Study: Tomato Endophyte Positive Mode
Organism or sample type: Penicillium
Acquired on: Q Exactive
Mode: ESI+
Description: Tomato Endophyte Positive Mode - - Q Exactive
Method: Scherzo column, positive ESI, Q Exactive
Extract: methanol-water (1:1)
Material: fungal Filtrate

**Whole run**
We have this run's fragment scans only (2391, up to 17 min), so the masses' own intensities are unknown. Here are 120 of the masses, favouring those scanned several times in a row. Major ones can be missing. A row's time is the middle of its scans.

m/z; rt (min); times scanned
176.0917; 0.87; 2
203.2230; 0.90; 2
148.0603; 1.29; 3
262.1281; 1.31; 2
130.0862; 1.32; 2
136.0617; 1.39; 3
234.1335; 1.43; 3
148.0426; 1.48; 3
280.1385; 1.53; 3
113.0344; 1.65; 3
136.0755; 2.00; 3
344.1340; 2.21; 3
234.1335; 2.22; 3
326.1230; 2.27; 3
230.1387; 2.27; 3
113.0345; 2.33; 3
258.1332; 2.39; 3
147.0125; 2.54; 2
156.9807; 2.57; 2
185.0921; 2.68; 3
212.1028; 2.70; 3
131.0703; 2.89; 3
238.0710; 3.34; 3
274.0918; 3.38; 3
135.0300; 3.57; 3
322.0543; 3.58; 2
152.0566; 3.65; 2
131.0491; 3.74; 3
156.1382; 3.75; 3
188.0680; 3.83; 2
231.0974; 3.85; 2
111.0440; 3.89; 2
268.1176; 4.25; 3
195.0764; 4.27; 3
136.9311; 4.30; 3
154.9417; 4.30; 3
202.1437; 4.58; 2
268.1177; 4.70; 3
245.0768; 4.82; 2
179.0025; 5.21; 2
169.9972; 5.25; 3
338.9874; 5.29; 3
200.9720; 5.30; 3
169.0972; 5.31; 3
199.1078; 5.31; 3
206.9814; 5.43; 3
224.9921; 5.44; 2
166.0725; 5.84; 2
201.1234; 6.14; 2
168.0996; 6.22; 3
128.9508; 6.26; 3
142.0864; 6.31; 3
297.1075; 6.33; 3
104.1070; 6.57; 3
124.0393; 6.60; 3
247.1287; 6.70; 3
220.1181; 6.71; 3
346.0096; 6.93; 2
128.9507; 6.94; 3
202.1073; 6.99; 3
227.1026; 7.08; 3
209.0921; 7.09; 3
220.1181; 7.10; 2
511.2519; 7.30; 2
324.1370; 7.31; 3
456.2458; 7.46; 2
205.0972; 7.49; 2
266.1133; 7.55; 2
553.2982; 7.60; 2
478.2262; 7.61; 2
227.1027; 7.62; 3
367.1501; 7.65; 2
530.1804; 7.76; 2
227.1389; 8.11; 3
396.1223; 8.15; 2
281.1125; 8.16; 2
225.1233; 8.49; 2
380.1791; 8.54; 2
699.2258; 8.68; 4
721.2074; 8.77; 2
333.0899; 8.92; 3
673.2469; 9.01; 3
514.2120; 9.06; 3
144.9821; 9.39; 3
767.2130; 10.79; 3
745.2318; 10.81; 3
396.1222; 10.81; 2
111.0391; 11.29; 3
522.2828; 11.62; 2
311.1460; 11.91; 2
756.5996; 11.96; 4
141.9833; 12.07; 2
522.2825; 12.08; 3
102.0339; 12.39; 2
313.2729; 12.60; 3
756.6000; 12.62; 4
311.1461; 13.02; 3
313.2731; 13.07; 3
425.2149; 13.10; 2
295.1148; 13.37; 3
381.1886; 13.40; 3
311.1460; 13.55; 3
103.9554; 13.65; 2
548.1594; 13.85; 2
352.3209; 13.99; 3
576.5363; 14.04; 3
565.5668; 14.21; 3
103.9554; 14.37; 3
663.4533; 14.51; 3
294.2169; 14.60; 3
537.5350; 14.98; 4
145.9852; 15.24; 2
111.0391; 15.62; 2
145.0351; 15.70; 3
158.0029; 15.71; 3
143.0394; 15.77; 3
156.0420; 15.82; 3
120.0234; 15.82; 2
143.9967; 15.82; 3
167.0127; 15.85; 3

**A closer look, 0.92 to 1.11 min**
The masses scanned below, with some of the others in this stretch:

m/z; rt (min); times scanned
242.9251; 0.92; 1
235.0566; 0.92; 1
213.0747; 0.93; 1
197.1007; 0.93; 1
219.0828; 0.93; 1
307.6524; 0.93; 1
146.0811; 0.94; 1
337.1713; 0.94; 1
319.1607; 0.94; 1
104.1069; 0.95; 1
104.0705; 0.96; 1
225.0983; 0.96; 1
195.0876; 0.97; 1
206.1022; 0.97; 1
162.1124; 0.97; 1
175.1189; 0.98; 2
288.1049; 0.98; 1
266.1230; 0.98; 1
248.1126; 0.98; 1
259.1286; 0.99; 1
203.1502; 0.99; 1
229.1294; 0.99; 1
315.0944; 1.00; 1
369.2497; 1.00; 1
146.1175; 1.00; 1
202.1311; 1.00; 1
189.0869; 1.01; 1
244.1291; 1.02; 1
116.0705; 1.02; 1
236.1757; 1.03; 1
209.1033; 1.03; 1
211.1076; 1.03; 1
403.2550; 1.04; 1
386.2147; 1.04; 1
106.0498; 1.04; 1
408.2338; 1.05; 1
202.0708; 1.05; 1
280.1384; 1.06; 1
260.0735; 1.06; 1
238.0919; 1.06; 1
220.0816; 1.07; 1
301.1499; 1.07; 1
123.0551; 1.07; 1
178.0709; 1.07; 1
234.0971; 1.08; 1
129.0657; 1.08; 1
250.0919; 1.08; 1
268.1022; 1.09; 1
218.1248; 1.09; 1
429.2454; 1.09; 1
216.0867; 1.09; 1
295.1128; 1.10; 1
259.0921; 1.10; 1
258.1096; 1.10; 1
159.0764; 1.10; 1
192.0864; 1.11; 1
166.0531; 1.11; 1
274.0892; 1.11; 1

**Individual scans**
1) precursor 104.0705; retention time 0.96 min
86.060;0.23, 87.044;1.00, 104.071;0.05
Ion formula C4H10NO2+; adduct and structure open. Possibly formed in the source. (p = 1.00).
Annotated peaks:
86.060: C4H8NO+ (loss of H2O)
87.044: C4H7O2+ (loss of NH3)
104.071: C4H10NO2+ precursor

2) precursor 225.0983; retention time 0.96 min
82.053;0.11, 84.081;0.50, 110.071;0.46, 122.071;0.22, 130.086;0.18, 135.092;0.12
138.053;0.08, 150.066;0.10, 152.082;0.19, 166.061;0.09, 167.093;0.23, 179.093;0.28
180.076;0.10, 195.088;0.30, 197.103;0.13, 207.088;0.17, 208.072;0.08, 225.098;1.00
Ion formula C9H13N4O3+; adduct and structure open. (p = 0.99).
Annotated peaks:
84.081: C5H10N+ (loss of C4H3N3O3)
110.071: C5H8N3+ (loss of C4H5NO3)
122.071: C6H8N3+ (loss of C3H5NO3)
130.086: C6H12NO2+ (loss of C3HN3O)
135.092: C8H11N2+ (loss of CH2N2O3)
150.066: C7H8N3O+ (loss of C2H5NO2)
152.082: C7H10N3O+ (loss of C2H3NO2)
166.061: C7H8N3O2+ (loss of C2H5NO)
167.093: C7H11N4O+ (loss of C2H2O2)
179.093: C8H11N4O+ (loss of CH2O2)
195.088: C8H11N4O2+ (loss of CH2O)
197.103: C8H13N4O2+ (loss of CO)
207.088: C9H11N4O2+ (loss of H2O)
208.072: C9H10N3O3+ (loss of NH3)
225.098: C9H13N4O3+ precursor

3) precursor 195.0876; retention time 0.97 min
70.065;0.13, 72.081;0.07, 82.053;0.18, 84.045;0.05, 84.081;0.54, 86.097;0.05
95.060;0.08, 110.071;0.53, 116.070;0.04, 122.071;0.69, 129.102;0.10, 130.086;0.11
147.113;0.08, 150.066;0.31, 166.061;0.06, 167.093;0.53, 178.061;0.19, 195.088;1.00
Ion formula C8H11N4O2+; adduct and structure open. Possibly formed in the source. (p = 0.95).
Annotated peaks:
70.065: C4H8N+ (loss of C4H3N3O2)
84.045: C4H6NO+ (loss of C4H5N3O)
84.081: C5H10N+ (loss of C3HN3O2)
95.060: C5H7N2+ (loss of C3H4N2O2)
110.071: C5H8N3+ (loss of C3H3NO2)
122.071: C6H8N3+ (loss of C2H3NO2)
150.066: C7H8N3O+ (loss of CH3NO)
166.061: C7H8N3O2+ (loss of CH3N)
167.093: C7H11N4O+ (loss of CO)
178.061: C8H8N3O2+ (loss of NH3)
195.088: C8H11N4O2+ precursor

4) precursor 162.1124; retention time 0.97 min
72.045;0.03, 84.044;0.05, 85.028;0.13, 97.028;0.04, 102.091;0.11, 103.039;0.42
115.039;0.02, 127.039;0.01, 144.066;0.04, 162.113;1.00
Ion formula C7H16NO3+; adduct and structure open. (p = 1.00).
Annotated peaks:
72.045: C3H6NO+ (loss of C4H10O2)
84.044: C4H6NO+
85.028: C4H5O2+
102.091: C5H12NO+ (loss of C2H4O2)
103.039: C4H7O3+ (loss of C3H9N)
162.113: C7H16NO3+ precursor

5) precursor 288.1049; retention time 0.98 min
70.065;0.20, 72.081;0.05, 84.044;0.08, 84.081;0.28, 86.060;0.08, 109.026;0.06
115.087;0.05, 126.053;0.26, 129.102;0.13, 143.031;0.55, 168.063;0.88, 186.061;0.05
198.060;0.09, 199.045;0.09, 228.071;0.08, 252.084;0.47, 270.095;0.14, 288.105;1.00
Ion C10H19NNaO7+, likely [M+Na]+ of C10H19NO7; structure open. (p = 0.72).
Annotated peaks:
70.065: C4H8N+
72.081: C4H10N+
84.044: C4H6NO+
84.081: C5H10N+
86.060: C4H8NO+
109.026: C4H6NaO2+ (loss of C6H13NO5)
126.053: C4H9NNaO2+ (loss of C6H10O5)
143.031: C4H8NaO4+ (loss of C6H11NO3)
168.063: C6H11NNaO3+ (loss of C4H8O4)
186.061: C4H12NO7+ (loss of C6H7Na)
198.060: C5H12NO7+ (loss of C5H7Na)
270.095: C10H17NNaO6+ (loss of H2O)
288.105: C10H19NNaO7+ precursor

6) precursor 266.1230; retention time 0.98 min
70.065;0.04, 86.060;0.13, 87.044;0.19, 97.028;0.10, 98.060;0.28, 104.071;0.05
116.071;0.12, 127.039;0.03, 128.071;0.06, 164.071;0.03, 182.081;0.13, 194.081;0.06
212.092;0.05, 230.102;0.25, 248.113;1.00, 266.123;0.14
Elutes with scan 5, and together they fit one molecule, C10H19NO7, as [M+Na]+ there and [M+H]+ here. The ion is then C10H20NO7+.
Annotated peaks:
86.060: C4H8NO+ (loss of C6H12O6)
97.028: C5H5O2+
98.060: C5H8NO+ (loss of C5H12O6)
104.071: C4H10NO2+ (loss of C6H10O5)
116.071: C5H10NO2+ (loss of C5H10O5)
127.039: C6H7O3+
128.071: C6H10NO2+ (loss of C4H10O5)
164.071: C9H10NO2+
182.081: C9H12NO3+
194.081: C10H12NO3+
212.092: C10H14NO4+ (loss of 3 H2O)
230.102: C10H16NO5+ (loss of 2 H2O)
248.113: C10H18NO6+ (loss of H2O)
266.123: C10H20NO7+ precursor

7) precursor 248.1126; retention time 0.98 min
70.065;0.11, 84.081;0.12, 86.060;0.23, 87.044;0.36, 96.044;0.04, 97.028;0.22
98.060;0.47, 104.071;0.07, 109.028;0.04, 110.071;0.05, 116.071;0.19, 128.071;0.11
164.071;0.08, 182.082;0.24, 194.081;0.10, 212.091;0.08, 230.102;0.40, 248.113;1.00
Ion formula C10H18NO6+; adduct and structure open. (p = 1.00). Likely class: Carboxylic acids and derivatives.
Annotated peaks:
70.065: C4H8N+ (loss of C6H10O6)
84.081: C5H10N+ (loss of C5H8O6)
86.060: C4H8NO+ (loss of C6H10O5)
87.044: C4H7O2+ (loss of C6H11NO4)
96.044: C5H6NO+ (loss of C5H12O5)
97.028: C5H5O2+ (loss of C5H13NO4)
98.060: C5H8NO+ (loss of C5H10O5)
104.071: C4H10NO2+ (loss of C6H8O4)
109.028: C6H5O2+
116.071: C5H10NO2+ (loss of C5H8O4)
128.071: C6H10NO2+ (loss of C4H8O4)
164.071: C9H10NO2+
182.082: C9H12NO3+
194.081: C10H12NO3+ (loss of 3 H2O)
212.091: C10H14NO4+ (loss of 2 H2O)
230.102: C10H16NO5+ (loss of H2O)
248.113: C10H18NO6+ precursor

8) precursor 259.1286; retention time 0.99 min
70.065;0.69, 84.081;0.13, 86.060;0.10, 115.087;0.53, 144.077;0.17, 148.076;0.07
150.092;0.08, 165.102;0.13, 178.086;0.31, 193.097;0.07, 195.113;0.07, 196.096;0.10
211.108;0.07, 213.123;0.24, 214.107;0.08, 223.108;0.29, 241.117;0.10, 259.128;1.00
Ion formula C11H19N2O5+; adduct and structure open. (p = 0.99).
Annotated peaks:
70.065: C4H8N+ (loss of C7H11NO5)
84.081: C5H10N+ (loss of C6H9NO5)
86.060: C4H8NO+ (loss of C7H11NO4)
115.087: C5H11N2O+ (loss of C6H8O4)
148.076: C9H10NO+
150.092: C9H12NO+ (loss of C2H7NO4)
165.102: C9H13N2O+ (loss of C2H6O4)
178.086: C10H12NO2+
193.097: C10H13N2O2+
195.113: C10H15N2O2+ (loss of CH2O2 + H2O)
211.108: C10H15N2O3+ (loss of CH4O2)
213.123: C10H17N2O3+ (loss of CH2O2)
214.107: C10H16NO4+ (loss of CH3NO)
223.108: C11H15N2O3+ (loss of 2 H2O)
259.128: C11H19N2O5+ precursor

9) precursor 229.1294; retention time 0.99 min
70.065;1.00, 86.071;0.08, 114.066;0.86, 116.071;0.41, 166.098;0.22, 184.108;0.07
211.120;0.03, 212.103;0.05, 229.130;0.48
[M+H]+ of N(delta)-(5-Methyl-4-oxo-2-imidazolin-2-yl)ornithine (C9H16N4O3); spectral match. CC1N=C(NCCCC(N)C(=O)O)NC1=O Could also be Cc1[nH]c(NCCCC(N)C(=O)O)nc1O.
Annotated peaks:
70.065: C4H8N+ (loss of C5H9N3O3)
86.071: C3H8N3+ (loss of C6H9NO3)
114.066: C4H8N3O+ (loss of C5H9NO2)
116.071: C5H10NO2+ (loss of C4H7N3O)
166.098: C8H12N3O+ (loss of CH5NO2)
184.108: C8H14N3O2+ (loss of CH3NO)
211.120: C9H15N4O2+ (loss of H2O)
212.103: C9H14N3O3+ (loss of NH3)
229.130: C9H17N4O3+ precursor

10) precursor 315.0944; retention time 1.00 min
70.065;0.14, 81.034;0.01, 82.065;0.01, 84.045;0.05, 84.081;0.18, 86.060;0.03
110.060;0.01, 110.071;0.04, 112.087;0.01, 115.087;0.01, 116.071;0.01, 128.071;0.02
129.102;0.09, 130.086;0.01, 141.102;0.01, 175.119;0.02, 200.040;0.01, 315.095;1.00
Fragments with one fitting formula: 141.102 C7H13N2O+, 130.086 C6H12NO2+, 129.102 C6H13N2O+, 128.071 C6H10NO2+, 116.071 C5H10NO2+, 115.087 C5H11N2O+, 112.087 C5H10N3+, 110.071 C5H8N3+, 110.060 C6H8NO+, 86.060 C4H8NO+, 84.081 C5H10N+, 84.045 C4H6NO+, 82.065 C5H8N+, 81.034 C5H5O+, 70.065 C4H8N+. Often a marker: 110.071 (histidine immonium), 84.081 (lysine or pipecolate immonium), 84.045 (glutamate or glutamine fragment); isomers are possible. Formula candidates: C12H19N4O2S2+ 0.15. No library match.

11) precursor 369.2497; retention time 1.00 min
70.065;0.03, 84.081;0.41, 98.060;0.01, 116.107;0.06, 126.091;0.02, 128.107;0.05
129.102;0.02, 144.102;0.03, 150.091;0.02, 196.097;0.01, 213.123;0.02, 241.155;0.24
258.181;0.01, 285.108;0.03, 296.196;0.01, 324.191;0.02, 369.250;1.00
Tentative composition C18H33N4O4+. (p = 0.66).
Annotated peaks:
70.065: C4H8N+
84.081: C5H10N+
116.107: C6H14NO+
126.091: C7H12NO+
128.107: C7H14NO+
144.102: C7H14NO2+
150.091: C9H12NO+
241.155: C12H21N2O3+ (loss of C6H12N2O)
369.250: C18H33N4O4+ precursor

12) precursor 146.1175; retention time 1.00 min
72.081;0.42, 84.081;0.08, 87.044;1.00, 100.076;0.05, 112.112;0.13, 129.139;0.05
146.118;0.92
Ion formula C7H16NO2+; adduct and structure open. (p = 1.00).
Annotated peaks:
72.081: C4H10N+ (loss of C3H6O2)
84.081: C5H10N+ (loss of C2H6O2)
87.044: C4H7O2+ (loss of C3H9N)
100.076: C5H10NO+ (loss of C2H6O)
146.118: C7H16NO2+ precursor

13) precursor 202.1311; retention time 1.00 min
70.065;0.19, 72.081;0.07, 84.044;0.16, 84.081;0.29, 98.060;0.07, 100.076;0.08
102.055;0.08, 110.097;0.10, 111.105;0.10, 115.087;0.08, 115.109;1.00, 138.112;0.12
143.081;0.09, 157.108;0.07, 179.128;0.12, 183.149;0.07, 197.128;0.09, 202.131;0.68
Fragments with one fitting formula: 157.108 C6H13N4O+, 143.081 C6H11N2O2+, 115.087 C5H11N2O+, 110.097 C7H12N+, 84.081 C5H10N+, 72.081 C4H10N+, 70.065 C4H8N+. Often a marker: 84.081 (lysine or pipecolate immonium), 70.065 (proline immonium); isomers are possible. No formula scored well. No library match.

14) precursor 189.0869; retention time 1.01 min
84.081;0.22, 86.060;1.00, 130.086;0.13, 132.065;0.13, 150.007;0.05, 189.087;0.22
Ion formula C7H13N2O4+; adduct and structure open. (p = 1.00). Likely class: Carboxylic acids and derivatives.
Annotated peaks:
84.081: C5H10N+ (loss of C2H3NO4)
86.060: C4H8NO+ (loss of C3H5NO3)
130.086: C6H12NO2+ (loss of CHNO2)
132.065: C5H10NO3+ (loss of C2H3NO)
189.087: C7H13N2O4+ precursor

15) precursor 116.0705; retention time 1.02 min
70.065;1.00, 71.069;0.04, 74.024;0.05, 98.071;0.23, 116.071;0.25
Ion formula C5H10NO2+; adduct and structure open. (p = 1.00). Likely class: Carboxylic acids and derivatives. Possibly formed in the source.
Annotated peaks:
70.065: C4H8N+ (loss of CH2O2)
74.024: C2H4NO2+ (loss of C3H6)
116.071: C5H10NO2+ precursor

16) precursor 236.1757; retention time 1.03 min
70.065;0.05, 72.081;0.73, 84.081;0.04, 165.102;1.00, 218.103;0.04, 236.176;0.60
Ion formula C13H22N3O+; adduct and structure open. (p = 0.96).
Annotated peaks:
70.065: C4H8N+ (loss of C9H14N2O)
72.081: C4H10N+ (loss of C9H12N2O)
165.102: C9H13N2O+ (loss of C4H9N)
236.176: C13H22N3O+ precursor

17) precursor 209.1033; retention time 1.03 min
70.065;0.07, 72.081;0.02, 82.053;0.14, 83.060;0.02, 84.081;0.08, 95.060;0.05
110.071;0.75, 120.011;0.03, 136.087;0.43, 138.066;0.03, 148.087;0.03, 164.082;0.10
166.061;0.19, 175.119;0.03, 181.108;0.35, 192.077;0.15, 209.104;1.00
Ion formula C9H13N4O2+; adduct and structure open. (p = 1.00). Likely class: Carboxylic acids and derivatives.
Annotated peaks:
70.065: C4H8N+ (loss of C5H5N3O2)
84.081: C5H10N+ (loss of C4H3N3O2)
95.060: C5H7N2+ (loss of C4H6N2O2)
110.071: C5H8N3+ (loss of C4H5NO2)
136.087: C7H10N3+ (loss of C2H3NO2)
164.082: C8H10N3O+ (loss of CH3NO)
166.061: C7H8N3O2+ (loss of C2H5N)
181.108: C8H13N4O+ (loss of CO)
192.077: C9H10N3O2+ (loss of NH3)
209.104: C9H13N4O2+ precursor

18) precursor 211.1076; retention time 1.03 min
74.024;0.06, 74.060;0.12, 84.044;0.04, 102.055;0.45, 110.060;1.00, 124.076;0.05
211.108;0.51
Ion formula C10H15N2O3+; adduct and structure open. (p = 0.99).
Annotated peaks:
74.024: C2H4NO2+ (loss of C8H11NO)
74.060: C3H8NO+ (loss of C7H7NO2)
84.044: C4H6NO+ (loss of C6H9NO2)
102.055: C4H8NO2+ (loss of C6H7NO)
110.060: C6H8NO+ (loss of C4H7NO2)
124.076: C7H10NO+ (loss of C3H5NO2)
211.108: C10H15N2O3+ precursor

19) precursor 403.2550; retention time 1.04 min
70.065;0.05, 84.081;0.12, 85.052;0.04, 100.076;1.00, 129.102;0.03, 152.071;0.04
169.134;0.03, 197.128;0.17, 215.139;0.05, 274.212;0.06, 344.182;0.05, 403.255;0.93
Formula candidates: C18H35N4O6+ 0.61. Top candidate: [M+H]+ of C18H34N4O6. Under C18H35N4O6+: assigned ions: 344.182 C15H26N3O6+, 274.212 C13H28N3O3+, 215.139 C10H19N2O3+, 197.128 C10H17N2O2+, 152.071 C8H10NO2+, 100.076 C5H10NO+, 84.081 C5H10N+, 70.065 C4H8N+. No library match.

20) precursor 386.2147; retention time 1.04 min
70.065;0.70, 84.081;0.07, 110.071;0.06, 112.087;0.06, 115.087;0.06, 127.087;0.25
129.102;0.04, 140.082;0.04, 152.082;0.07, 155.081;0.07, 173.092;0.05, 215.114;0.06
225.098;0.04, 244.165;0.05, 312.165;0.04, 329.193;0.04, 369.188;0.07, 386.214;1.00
Ion C15H28N7O5+, likely [M+H]+ of C15H27N7O5; structure open. (p = 0.97). Likely class: Polypeptides.
Annotated peaks:
70.065: C4H8N+
84.081: C5H10N+
110.071: C5H8N3+
112.087: C5H10N3+
115.087: C5H11N2O+
127.087: C6H11N2O+
129.102: C6H13N2O+
140.082: C6H10N3O+
152.082: C7H10N3O+
155.081: C7H11N2O2+
173.092: C7H13N2O3+
215.114: C8H15N4O3+ (loss of C7H13N3O2)
225.098: C9H13N4O3+ (loss of C6H15N3O2)
244.165: C11H22N3O3+ (loss of C4H6N4O2)
329.193: C13H25N6O4+ (loss of C2H3NO)
369.188: C15H25N6O5+ (loss of NH3)
386.214: C15H28N7O5+ precursor

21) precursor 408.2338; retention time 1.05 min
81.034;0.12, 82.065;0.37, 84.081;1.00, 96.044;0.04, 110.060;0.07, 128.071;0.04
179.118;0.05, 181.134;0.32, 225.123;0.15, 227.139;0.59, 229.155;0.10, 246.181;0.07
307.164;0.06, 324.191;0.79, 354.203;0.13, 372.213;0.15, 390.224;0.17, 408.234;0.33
Ion C17H34N3O8+, likely [M+H]+ of C17H33N3O8; structure open. (p = 0.97). Likely class: Carboxylic acids and derivatives.
Annotated peaks:
81.034: C5H5O+
82.065: C5H8N+
84.081: C5H10N+
110.060: C6H8NO+
128.071: C6H10NO2+
179.118: C10H15N2O+
181.134: C10H17N2O+
227.139: C11H19N2O3+ (loss of C6H15NO5)
229.155: C11H21N2O3+ (loss of C6H13NO5)
246.181: C11H24N3O3+ (loss of C6H10O5)
307.164: C16H23N2O4+
324.191: C16H26N3O4+
354.203: C17H28N3O5+ (loss of 3 H2O)
372.213: C17H30N3O6+ (loss of 2 H2O)
390.224: C17H32N3O7+ (loss of H2O)
408.234: C17H34N3O8+ precursor
Chance of each structure for C17H33N3O8 [M+H]+:
CC(C)C(NC(=O)C(N)CCCCNCC(=O)C(O)C(O)C(O)CO)C(=O)O (in silico) (0.13)
not listed (0.87)

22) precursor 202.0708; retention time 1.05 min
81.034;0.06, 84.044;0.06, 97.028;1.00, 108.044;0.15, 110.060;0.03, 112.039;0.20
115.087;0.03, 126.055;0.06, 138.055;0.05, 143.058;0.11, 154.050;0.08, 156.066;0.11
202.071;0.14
Ion formula C8H12NO5+; adduct and structure open. (p = 0.98).
Annotated peaks:
81.034: C5H5O+ (loss of C3H7NO4)
84.044: C4H6NO+ (loss of C4H6O4)
97.028: C5H5O2+ (loss of C3H7NO3)
108.044: C6H6NO+ (loss of C2H6O4)
112.039: C5H6NO2+ (loss of C3H6O3)
126.055: C6H8NO2+ (loss of C2H4O3)
138.055: C7H8NO2+ (loss of CH2O2 + H2O)
154.050: C7H8NO3+ (loss of CH4O2)
156.066: C7H10NO3+ (loss of CH2O2)
202.071: C8H12NO5+ precursor

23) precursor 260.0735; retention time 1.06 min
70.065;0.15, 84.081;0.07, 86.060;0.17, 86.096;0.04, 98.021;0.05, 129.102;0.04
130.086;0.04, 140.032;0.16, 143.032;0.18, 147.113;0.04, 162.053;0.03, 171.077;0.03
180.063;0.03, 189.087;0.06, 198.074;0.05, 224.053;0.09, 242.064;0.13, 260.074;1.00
Ion C8H15NNaO7+, likely [M+Na]+ of C8H15NO7; structure open. A better scan would help confirm this. (p = 0.75).
Annotated peaks:
70.065: C4H8N+ (loss of C4H7NaO7)
84.081: C5H10N+ (loss of C3H5NaO7)
86.060: C4H8NO+ (loss of C4H7NaO6)
86.096: C5H12N+ (loss of C3H3NaO7)
98.021: C2H5NNaO2+ (loss of C6H10O5)
130.086: C6H12NO2+ (loss of C2H3NaO5)
140.032: C4H7NNaO3+ (loss of C4H8O4)
143.032: C4H8NaO4+ (loss of C4H7NO3)
180.063: C7H11NNaO3+ (loss of CH4O4)
198.074: C7H13NNaO4+ (loss of CH2O3)
242.064: C8H13NNaO6+ (loss of H2O)
260.074: C8H15NNaO7+ precursor
Chance of each structure for C8H15NO7 [M+Na]+:
CC(NC(=O)C(O)C(O)C(O)CO)C(=O)O (in silico) (0.12)
not listed (0.88)

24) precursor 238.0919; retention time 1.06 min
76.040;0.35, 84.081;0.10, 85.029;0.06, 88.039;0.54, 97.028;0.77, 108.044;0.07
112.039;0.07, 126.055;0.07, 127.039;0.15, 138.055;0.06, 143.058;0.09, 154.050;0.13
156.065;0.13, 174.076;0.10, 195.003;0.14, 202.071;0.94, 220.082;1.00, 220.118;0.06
Appears at about the same time as scan 23, and the two masses fit one molecule, C8H15NO7, as [M+Na]+ there and [M+H]+ here. So this ion is probably C8H16NO7+.
Annotated peaks:
76.040: C2H6NO2+ (loss of C6H10O5)
84.081: C5H10N+ (loss of C3H6O7)
85.029: C4H5O2+ (loss of C4H11NO5)
88.039: C3H6NO2+ (loss of C5H10O5)
97.028: C5H5O2+
108.044: C6H6NO+
112.039: C5H6NO2+
126.055: C6H8NO2+
127.039: C6H7O3+
138.055: C7H8NO2+
154.050: C7H8NO3+
156.065: C7H10NO3+
174.076: C7H12NO4+ (loss of CH2O2 + H2O)
202.071: C8H12NO5+ (loss of 2 H2O)
220.082: C8H14NO6+ (loss of H2O)

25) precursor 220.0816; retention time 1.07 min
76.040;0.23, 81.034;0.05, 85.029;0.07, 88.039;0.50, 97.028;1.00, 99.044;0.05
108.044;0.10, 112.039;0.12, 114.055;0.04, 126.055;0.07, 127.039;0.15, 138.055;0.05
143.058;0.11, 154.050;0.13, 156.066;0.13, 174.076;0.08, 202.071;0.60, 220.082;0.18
Ion formula C8H14NO6+; adduct and structure open. (p = 1.00).
Annotated peaks:
76.040: C2H6NO2+ (loss of C6H8O4)
81.034: C5H5O+ (loss of C3H9NO5)
85.029: C4H5O2+ (loss of C4H9NO4)
88.039: C3H6NO2+ (loss of C5H8O4)
97.028: C5H5O2+ (loss of C3H9NO4)
99.044: C5H7O2+ (loss of C3H7NO4)
108.044: C6H6NO+
112.039: C5H6NO2+ (loss of C3H8O4)
114.055: C5H8NO2+ (loss of C3H6O4)
126.055: C6H8NO2+ (loss of C2H6O4)
127.039: C6H7O3+ (loss of C2H7NO3)
138.055: C7H8NO2+
154.050: C7H8NO3+
156.066: C7H10NO3+ (loss of CH2O2 + H2O)
174.076: C7H12NO4+ (loss of CH2O2)
202.071: C8H12NO5+ (loss of H2O)
220.082: C8H14NO6+ precursor

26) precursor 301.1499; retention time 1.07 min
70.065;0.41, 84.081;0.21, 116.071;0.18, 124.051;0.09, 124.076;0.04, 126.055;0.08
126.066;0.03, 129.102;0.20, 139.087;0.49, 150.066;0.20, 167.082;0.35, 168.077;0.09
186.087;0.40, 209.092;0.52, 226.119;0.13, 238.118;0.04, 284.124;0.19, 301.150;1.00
Ion formula C12H21N4O5+; adduct and structure open. (p = 0.96).
Annotated peaks:
70.065: C4H8N+
84.081: C5H10N+
116.071: C5H10NO2+ (loss of C7H11N3O3)
124.051: C5H6N3O+ (loss of C7H15NO4)
124.076: C7H10NO+ (loss of C5H11N3O4)
126.055: C6H8NO2+ (loss of C6H13N3O3)
126.066: C5H8N3O+ (loss of C7H13NO4)
129.102: C6H13N2O+ (loss of C6H8N2O4)
139.087: C7H11N2O+ (loss of C5H10N2O4)
150.066: C7H8N3O+ (loss of C5H13NO4)
167.082: C8H11N2O2+ (loss of C4H10N2O3)
168.077: C7H10N3O2+ (loss of C5H11NO3)
186.087: C7H12N3O3+ (loss of C5H9NO2)
209.092: C10H13N2O3+ (loss of C2H8N2O2)
226.119: C10H16N3O3+ (loss of C2H5NO2)
238.118: C11H16N3O3+ (loss of CH5NO2)
284.124: C12H18N3O5+ (loss of NH3)
301.150: C12H21N4O5+ precursor

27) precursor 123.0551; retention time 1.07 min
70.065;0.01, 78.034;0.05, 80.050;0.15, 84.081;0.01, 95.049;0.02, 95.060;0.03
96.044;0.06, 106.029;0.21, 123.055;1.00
Ion formula C6H7N2O+; adduct and structure open. (p = 1.00). Likely class: Pyridines and derivatives.
Annotated peaks:
78.034: C5H4N+ (loss of CH3NO)
80.050: C5H6N+ (loss of HNCO)
95.060: C5H7N2+ (loss of CO)
96.044: C5H6NO+ (loss of HCN)
106.029: C6H4NO+ (loss of NH3)
123.055: C6H7N2O+ precursor

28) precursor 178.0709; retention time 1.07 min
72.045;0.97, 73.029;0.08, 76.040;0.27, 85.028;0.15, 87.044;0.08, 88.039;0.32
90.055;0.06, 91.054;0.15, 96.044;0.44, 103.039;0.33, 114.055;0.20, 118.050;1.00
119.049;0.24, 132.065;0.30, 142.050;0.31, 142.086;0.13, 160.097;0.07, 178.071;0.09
Ion formula C6H12NO5+; adduct and structure open. (p = 1.00). Likely class: Carboxylic acids and derivatives.
Annotated peaks:
72.045: C3H6NO+ (loss of C3H6O4)
73.029: C3H5O2+ (loss of C3H7NO3)
76.040: C2H6NO2+ (loss of C4H6O3)
85.028: C4H5O2+ (loss of C2H7NO3)
87.044: C4H7O2+ (loss of C2H5NO3)
88.039: C3H6NO2+ (loss of C3H6O3)
90.055: C3H8NO2+ (loss of C3H4O3)
96.044: C5H6NO+
103.039: C4H7O3+ (loss of C2H5NO2)
114.055: C5H8NO2+ (loss of CH2O2 + H2O)
118.050: C4H8NO3+ (loss of C2H4O2)
132.065: C5H10NO3+ (loss of CH2O2)
142.050: C6H8NO3+ (loss of 2 H2O)
178.071: C6H12NO5+ precursor

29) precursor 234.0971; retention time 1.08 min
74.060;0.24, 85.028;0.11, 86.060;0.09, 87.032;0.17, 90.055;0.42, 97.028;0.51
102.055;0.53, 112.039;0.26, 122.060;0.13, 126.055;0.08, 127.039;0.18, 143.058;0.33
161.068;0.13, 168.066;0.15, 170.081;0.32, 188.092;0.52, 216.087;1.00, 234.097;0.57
Ion formula C9H16NO6+; adduct and structure open. (p = 1.00). Likely class: Carboxylic acids and derivatives.
Annotated peaks:
74.060: C3H8NO+ (loss of C6H8O5)
85.028: C4H5O2+ (loss of C5H11NO4)
86.060: C4H8NO+ (loss of C5H8O5)
90.055: C3H8NO2+ (loss of C6H8O4)
97.028: C5H5O2+ (loss of C4H11NO4)
102.055: C4H8NO2+ (loss of C5H8O4)
112.039: C5H6NO2+ (loss of C4H10O4)
122.060: C7H8NO+
126.055: C6H8NO2+ (loss of C3H8O4)
127.039: C6H7O3+ (loss of C3H9NO3)
168.066: C8H10NO3+
170.081: C8H12NO3+ (loss of CH2O2 + H2O)
188.092: C8H14NO4+ (loss of CH2O2)
216.087: C9H14NO5+ (loss of H2O)
234.097: C9H16NO6+ precursor

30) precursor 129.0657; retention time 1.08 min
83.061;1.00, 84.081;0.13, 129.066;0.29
Ion formula C5H9N2O2+; adduct and structure open. (p = 1.00). Likely class: Carboxylic acids and derivatives.
Annotated peaks:
83.061: C4H7N2+ (loss of CH2O2)
129.066: C5H9N2O2+ precursor

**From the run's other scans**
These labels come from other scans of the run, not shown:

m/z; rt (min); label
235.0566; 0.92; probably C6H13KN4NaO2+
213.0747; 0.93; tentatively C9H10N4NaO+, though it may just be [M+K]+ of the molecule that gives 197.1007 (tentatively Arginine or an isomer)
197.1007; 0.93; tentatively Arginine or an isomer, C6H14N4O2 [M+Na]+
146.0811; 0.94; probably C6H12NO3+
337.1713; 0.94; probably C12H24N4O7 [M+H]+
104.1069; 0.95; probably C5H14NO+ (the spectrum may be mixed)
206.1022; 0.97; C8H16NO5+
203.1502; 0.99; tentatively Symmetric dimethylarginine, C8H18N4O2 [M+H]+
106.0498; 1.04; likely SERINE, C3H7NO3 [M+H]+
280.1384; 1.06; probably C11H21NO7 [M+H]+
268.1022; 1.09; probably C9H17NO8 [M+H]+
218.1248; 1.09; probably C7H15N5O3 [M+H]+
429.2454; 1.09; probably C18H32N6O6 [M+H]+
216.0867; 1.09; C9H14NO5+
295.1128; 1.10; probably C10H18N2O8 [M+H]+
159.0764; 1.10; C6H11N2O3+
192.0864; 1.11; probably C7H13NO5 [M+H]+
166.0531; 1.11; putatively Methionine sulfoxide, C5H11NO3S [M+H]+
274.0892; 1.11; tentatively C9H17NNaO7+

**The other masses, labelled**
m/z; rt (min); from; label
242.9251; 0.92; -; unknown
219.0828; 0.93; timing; probably [M+2Na-H]+ of the molecule that gives 197.1007 (tentatively Arginine or an isomer)
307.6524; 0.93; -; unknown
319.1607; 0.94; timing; probably [M+H-H2O]+ of the molecule that gives 337.1713 (C12H24N4O7)
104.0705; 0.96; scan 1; C4H10NO2+
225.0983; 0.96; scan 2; C9H13N4O3+
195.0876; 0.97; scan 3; C8H11N4O2+
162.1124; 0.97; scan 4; C7H16NO3+
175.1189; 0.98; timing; probably [M+H]+ of the molecule that gives 197.1007 (tentatively Arginine or an isomer)
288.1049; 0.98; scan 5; probably C10H19NO7 [M+Na]+
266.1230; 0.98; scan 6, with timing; probably [M+H]+ of the molecule that gives 288.1049 (C10H19NO7)
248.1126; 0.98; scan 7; C10H18NO6+
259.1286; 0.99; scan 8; C11H19N2O5+
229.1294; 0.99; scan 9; putatively N(delta)-(5-Methyl-4-oxo-2-imidazolin-2-yl)ornithine or an isomer, C9H16N4O3 [M+H]+
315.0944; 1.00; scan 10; unknown
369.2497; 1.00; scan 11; tentatively C18H33N4O4+
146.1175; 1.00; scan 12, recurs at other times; C7H16NO2+ (perhaps background, or a peak's tail)
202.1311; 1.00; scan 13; unknown
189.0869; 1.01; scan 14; C7H13N2O4+
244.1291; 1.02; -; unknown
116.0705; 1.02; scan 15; C5H10NO2+
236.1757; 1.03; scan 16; C13H22N3O+
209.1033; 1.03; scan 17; C9H13N4O2+
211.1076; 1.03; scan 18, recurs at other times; C10H15N2O3+ (perhaps background, or a peak's tail)
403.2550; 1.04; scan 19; unknown
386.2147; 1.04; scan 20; probably C15H27N7O5 [M+H]+
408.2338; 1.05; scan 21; probably C17H33N3O8 [M+H]+
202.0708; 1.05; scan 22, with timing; probably [M+H-2H2O]+ of the molecule that gives 238.0919 (C8H15NO7)
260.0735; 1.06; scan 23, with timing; probably [M+Na]+ of the molecule that gives 238.0919 (C8H15NO7)
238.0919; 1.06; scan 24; probably C8H15NO7 [M+H]+
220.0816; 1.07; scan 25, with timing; probably [M+H-H2O]+ of the molecule that gives 238.0919 (C8H15NO7)
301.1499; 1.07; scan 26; C12H21N4O5+
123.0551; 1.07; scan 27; C6H7N2O+
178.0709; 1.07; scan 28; C6H12NO5+
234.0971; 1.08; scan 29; C9H16NO6+
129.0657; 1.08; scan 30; C5H9N2O2+
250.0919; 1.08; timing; probably [M+H-H2O]+ of the molecule that gives 268.1022 (C9H17NO8)
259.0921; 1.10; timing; probably [M+H-2H2O]+ of the molecule that gives 295.1128 (C10H18N2O8)
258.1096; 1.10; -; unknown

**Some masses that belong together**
- At 0.93 min, 3 masses probably come from one molecule, tentatively Arginine or an isomer (C6H14N4O2): 197.1007 [M+Na]+, 175.1189 [M+H]+ and 219.0828 [M+2Na-H]+.
- At 0.94 min, 2 masses probably come from one molecule, C12H24N4O7: 337.1713 [M+H]+ and 319.1607 [M+H-H2O]+.
- At 0.98 min, 2 masses probably come from one molecule, C10H19NO7: 288.1049 [M+Na]+ and 266.1230 [M+H]+.
- At 1.06 min, 4 masses probably come from one molecule, C8H15NO7: 238.0919 [M+H]+, 260.0735 [M+Na]+, 220.0816 [M+H-H2O]+ and 202.0708 [M+H-2H2O]+.
- At 1.09 min, 2 masses probably come from one molecule, C9H17NO8: 268.1022 [M+H]+ and 250.0919 [M+H-H2O]+.
- At 1.10 min, 2 masses probably come from one molecule, C10H18N2O8: 295.1128 [M+H]+ and 259.0921 [M+H-2H2O]+.